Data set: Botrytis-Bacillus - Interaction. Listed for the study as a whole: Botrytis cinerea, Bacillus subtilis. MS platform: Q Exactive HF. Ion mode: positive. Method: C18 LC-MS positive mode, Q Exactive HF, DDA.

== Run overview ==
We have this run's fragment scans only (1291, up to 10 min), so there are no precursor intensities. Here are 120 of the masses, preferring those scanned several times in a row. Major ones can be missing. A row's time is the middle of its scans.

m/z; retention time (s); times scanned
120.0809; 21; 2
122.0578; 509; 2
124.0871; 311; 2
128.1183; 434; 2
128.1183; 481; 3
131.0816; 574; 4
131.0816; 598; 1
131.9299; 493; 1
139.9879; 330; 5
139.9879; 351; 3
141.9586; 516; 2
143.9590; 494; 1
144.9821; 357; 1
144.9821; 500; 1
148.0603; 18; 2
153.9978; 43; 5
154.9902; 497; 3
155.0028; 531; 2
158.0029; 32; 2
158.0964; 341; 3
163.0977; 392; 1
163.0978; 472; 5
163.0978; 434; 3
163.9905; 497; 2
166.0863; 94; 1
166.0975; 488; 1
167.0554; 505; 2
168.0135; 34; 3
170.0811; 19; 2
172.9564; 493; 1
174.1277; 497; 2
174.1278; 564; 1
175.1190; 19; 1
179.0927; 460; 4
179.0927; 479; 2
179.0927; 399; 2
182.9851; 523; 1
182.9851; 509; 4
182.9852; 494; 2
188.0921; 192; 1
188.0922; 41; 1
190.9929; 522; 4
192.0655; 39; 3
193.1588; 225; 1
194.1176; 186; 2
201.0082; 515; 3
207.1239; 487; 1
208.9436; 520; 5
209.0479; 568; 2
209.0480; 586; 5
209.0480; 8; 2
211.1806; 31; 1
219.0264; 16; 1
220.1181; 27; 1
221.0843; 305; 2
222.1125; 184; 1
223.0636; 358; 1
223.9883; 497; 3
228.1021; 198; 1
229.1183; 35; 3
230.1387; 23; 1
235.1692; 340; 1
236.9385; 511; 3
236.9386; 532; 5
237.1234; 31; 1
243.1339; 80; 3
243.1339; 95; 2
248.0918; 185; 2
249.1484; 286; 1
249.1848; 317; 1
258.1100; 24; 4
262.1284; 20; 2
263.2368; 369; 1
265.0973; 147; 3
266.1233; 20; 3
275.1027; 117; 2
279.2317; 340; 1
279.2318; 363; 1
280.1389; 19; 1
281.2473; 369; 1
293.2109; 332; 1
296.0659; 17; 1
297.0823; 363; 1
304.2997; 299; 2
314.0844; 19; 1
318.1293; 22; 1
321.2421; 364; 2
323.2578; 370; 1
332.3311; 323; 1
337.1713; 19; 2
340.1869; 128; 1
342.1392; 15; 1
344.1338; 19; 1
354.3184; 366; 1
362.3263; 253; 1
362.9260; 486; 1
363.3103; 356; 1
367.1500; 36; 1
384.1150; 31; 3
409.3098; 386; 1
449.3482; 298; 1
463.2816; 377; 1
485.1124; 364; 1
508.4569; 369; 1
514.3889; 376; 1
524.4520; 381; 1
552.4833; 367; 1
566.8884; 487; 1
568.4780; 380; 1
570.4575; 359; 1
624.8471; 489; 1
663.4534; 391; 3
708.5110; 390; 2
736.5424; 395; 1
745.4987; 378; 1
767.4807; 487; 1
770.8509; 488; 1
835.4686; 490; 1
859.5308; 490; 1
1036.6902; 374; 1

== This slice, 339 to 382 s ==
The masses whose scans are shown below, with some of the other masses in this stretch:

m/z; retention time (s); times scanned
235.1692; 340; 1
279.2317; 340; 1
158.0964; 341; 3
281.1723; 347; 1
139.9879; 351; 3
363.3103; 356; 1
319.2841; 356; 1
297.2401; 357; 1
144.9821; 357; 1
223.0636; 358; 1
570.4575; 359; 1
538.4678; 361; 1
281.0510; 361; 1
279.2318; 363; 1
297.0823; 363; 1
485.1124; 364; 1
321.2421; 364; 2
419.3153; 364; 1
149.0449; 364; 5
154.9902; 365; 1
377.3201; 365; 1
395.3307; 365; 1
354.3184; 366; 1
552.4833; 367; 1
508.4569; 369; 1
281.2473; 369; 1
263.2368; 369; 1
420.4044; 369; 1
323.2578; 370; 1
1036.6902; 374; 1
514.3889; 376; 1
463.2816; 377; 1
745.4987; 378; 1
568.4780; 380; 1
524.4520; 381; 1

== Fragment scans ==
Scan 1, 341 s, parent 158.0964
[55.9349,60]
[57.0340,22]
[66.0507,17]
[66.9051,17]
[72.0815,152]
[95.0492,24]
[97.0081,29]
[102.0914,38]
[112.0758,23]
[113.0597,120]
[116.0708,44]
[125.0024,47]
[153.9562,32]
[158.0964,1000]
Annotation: Best ion formula, uncertain: C11H12N+. May be an in-source fragment.

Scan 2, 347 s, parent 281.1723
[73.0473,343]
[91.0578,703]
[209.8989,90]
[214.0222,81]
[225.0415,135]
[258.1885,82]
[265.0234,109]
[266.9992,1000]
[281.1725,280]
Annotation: Likely siloxane background ion. Estimated probability 0.95.

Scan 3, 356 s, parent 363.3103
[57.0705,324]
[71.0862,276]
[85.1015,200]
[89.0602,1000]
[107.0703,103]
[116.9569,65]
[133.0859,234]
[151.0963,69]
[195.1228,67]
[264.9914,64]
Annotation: [M+H]+ of C20H42O5; probably 3,6,9,12-Tetraoxatetracosan-1-ol, CCCCCCCCCCCCOCCOCCOCCOCCO or a near isomer. Estimated probability 0.90. Class: Organooxygen compounds.
Peak assignments: m/z 57.0705 C4H9+ | m/z 71.0862 C5H11+ | m/z 85.1015 C6H13+ | m/z 107.0703 C4H11O3+ | m/z 151.0963 C6H15O4+ | m/z 195.1228 C8H19O5+

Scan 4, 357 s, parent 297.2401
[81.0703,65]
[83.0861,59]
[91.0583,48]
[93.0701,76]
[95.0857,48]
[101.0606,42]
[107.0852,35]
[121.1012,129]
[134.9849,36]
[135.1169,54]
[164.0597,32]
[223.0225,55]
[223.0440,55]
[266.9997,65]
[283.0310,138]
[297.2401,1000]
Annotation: Ion formula C16H34NaO3+; adduct and structure open. Another ion of the same compound would help confirm this. Estimated probability 0.98.
Peak assignments: m/z 81.0703 C6H9+ | m/z 83.0861 C6H11+ | m/z 93.0701 C7H9+ | m/z 95.0857 C7H11+ | m/z 101.0606 C5H9O2+ | m/z 107.0852 C8H11+ | m/z 121.1012 C9H13+ | m/z 135.1169 C10H15+ | m/z 297.2401 C16H34NaO3+ precursor

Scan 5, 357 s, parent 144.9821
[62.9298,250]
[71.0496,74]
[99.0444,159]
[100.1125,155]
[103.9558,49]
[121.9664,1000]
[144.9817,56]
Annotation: Likely inorganic or metal-containing ion. Estimated probability 0.80.

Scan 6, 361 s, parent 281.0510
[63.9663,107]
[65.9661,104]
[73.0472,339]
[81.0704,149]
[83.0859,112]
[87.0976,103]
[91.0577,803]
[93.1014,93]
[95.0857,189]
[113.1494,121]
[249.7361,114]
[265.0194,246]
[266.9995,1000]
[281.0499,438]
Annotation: Likely siloxane background ion. Estimated probability 0.95.

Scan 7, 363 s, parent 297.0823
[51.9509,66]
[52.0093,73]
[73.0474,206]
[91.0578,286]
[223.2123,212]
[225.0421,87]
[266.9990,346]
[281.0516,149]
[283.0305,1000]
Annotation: Reads as iron adduct ion (FeC10H25O4S+). Estimated probability 0.68.

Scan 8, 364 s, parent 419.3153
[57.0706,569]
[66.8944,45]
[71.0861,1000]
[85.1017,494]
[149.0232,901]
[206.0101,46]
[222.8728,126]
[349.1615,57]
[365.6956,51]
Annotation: Ion C26H43O4+, likely [M+H]+ of C26H42O4; structure open. Estimated probability 0.97.
Peak assignments: m/z 57.0706 C4H9+ | m/z 71.0861 C5H11+ | m/z 85.1017 C6H13+ | m/z 149.0232 C8H5O3+

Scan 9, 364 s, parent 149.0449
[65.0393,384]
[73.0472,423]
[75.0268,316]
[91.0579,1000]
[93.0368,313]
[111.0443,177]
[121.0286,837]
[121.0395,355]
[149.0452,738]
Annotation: Small ions: 121.0395 C6H5N2O+, 111.0443 C6H7O2+. No confident formula. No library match.

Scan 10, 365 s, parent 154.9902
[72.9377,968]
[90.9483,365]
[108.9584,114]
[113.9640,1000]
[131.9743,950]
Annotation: Likely inorganic or metal-containing ion. Estimated probability 0.80.

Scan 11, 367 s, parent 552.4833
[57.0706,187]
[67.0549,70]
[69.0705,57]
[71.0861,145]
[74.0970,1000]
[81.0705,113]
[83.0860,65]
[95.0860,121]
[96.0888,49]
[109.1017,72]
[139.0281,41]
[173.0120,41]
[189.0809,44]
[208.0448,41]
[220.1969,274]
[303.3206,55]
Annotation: Best ion formula, uncertain: C30H66NO7+. The call may need more than this one scan. Estimated probability 0.80.
Peak assignments: m/z 57.0706 C4H9+ | m/z 67.0549 C5H7+ | m/z 69.0705 C5H9+ | m/z 71.0861 C5H11+ | m/z 81.0705 C6H9+ | m/z 83.0860 C6H11+ | m/z 95.0860 C7H11+ | m/z 109.1017 C8H13+

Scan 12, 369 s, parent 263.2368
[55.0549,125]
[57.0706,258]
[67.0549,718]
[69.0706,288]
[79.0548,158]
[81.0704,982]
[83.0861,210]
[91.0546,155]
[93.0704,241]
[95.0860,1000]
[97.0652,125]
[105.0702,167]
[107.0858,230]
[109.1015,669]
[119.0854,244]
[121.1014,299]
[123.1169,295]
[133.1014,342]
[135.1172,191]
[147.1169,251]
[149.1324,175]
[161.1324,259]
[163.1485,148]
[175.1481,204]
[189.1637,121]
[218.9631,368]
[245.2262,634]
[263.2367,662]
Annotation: Ion formula C18H31O+; adduct and structure open. Estimated probability 1.00.
Peak assignments: m/z 55.0549 C4H7+ | m/z 57.0706 C4H9+ | m/z 67.0549 C5H7+ | m/z 69.0706 C5H9+ | m/z 79.0548 C6H7+ | m/z 81.0704 C6H9+ | m/z 83.0861 C6H11+ | m/z 91.0546 C7H7+ | m/z 93.0704 C7H9+ | m/z 95.0860 C7H11+ | m/z 97.0652 C6H9O+ | m/z 105.0702 C8H9+ | m/z 107.0858 C8H11+ | m/z 109.1015 C8H13+ | m/z 119.0854 C9H11+ | m/z 121.1014 C9H13+ | m/z 123.1169 C9H15+ | m/z 133.1014 C10H13+ | m/z 135.1172 C10H15+ | m/z 147.1169 C11H15+ | m/z 149.1324 C11H17+ | m/z 161.1324 C12H17+ | m/z 163.1485 C12H19+ | m/z 175.1481 C13H19+ | m/z 189.1637 C14H21+ | m/z 245.2262 C18H29+ | m/z 263.2367 C18H31O+ precursor

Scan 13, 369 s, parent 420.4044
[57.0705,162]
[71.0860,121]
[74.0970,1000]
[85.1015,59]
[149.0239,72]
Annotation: Small ions: 85.1015 C6H13+, 74.0970 C4H12N+, 71.0860 C5H11+. No confident formula. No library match.

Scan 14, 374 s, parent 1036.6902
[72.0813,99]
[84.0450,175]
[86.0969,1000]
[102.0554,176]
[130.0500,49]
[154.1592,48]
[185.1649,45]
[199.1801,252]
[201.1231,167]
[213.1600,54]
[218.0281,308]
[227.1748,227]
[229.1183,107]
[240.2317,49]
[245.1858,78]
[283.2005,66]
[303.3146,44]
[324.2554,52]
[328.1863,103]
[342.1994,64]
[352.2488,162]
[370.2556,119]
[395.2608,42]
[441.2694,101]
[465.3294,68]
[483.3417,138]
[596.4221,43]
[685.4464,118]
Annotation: Ion C53H94N7O13+, likely [M+H]+ of C53H93N7O13; structure open. Estimated probability 0.98. Class: Peptidomimetics.
Peak assignments: m/z 72.0813 C4H10N+ | m/z 84.0450 C4H6NO+ | m/z 86.0969 C5H12N+ | m/z 102.0554 C4H8NO2+ | m/z 130.0500 C5H8NO3+ | m/z 154.1592 C10H20N+ | m/z 185.1649 C10H21N2O+ | m/z 199.1801 C11H23N2O+ | m/z 201.1231 C9H17N2O3+ | m/z 213.1600 C11H21N2O2+ | m/z 229.1183 C10H17N2O4+ | m/z 245.1858 C12H25N2O3+ | m/z 328.1863 C13H24N6O4+• | m/z 342.1994 C11H28N5O7+ | m/z 352.2488 C20H34NO4+ | m/z 370.2556 C15H36N3O7+ | m/z 441.2694 C20H41O10+ | m/z 465.3294 C21H45N4O7+

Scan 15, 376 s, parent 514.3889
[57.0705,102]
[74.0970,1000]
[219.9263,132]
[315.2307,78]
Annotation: Best ion formula, uncertain: C32H52NO4+. A better scan would help confirm this. Estimated probability 0.79.
Peak assignments: m/z 57.0705 C4H9+ | m/z 74.0970 C4H12N+

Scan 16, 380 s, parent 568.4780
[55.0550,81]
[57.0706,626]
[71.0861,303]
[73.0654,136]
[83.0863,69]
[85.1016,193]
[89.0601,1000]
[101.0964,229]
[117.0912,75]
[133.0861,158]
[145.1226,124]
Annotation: [M+NH4]+ of C30H62O8; a weak lead is CCCCCCCCCCCCOCCOCCOCCOCCOCCOCCOCCOCCCC or something close to it. Estimated probability 0.60.
Peak assignments: m/z 55.0550 C4H7+ | m/z 57.0706 C4H9+ | m/z 71.0861 C5H11+ | m/z 73.0654 C4H9O+ | m/z 83.0863 C6H11+ | m/z 85.1016 C6H13+ | m/z 101.0964 C6H13O+ | m/z 117.0912 C6H13O2+ | m/z 145.1226 C8H17O2+

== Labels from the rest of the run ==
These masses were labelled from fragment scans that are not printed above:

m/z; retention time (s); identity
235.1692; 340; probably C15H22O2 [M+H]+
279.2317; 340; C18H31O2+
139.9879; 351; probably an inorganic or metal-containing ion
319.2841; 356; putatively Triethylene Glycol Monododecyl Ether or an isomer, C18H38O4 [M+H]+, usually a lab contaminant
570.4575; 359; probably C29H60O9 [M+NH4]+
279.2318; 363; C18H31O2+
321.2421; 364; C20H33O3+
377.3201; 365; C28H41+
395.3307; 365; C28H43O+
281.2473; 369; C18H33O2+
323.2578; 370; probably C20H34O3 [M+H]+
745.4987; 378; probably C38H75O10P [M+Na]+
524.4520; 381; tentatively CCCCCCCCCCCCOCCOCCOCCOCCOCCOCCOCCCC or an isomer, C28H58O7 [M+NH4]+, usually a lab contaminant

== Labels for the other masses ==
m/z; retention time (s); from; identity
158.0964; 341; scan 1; tentatively C11H12N+
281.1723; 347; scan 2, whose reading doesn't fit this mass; unknown
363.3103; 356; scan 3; likely 3,6,9,12-Tetraoxatetracosan-1-ol or an isomer, C20H42O5 [M+H]+, usually a lab contaminant
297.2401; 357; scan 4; probably C16H34NaO3+
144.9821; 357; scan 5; probably an inorganic or metal-containing ion
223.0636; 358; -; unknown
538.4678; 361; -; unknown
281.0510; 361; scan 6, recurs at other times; probably a siloxane background ion (perhaps background, or a peak's tail)
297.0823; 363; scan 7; probably an iron adduct ion
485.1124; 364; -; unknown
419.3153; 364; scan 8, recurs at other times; probably C26H42O4 [M+H]+ (perhaps background, or a peak's tail)
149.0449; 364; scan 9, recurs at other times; unknown (perhaps background, or a peak's tail)
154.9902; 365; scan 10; probably an inorganic or metal-containing ion
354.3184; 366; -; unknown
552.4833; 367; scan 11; tentatively C30H66NO7+
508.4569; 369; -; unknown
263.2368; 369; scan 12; C18H31O+
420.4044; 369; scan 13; unknown
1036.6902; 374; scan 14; probably C53H93N7O13 [M+H]+
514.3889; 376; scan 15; tentatively C32H52NO4+
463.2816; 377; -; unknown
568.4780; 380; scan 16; tentatively CCCCCCCCCCCCOCCOCCOCCOCCOCCOCCOCCOCCCC or an isomer, C30H62O8 [M+NH4]+, usually a lab contaminant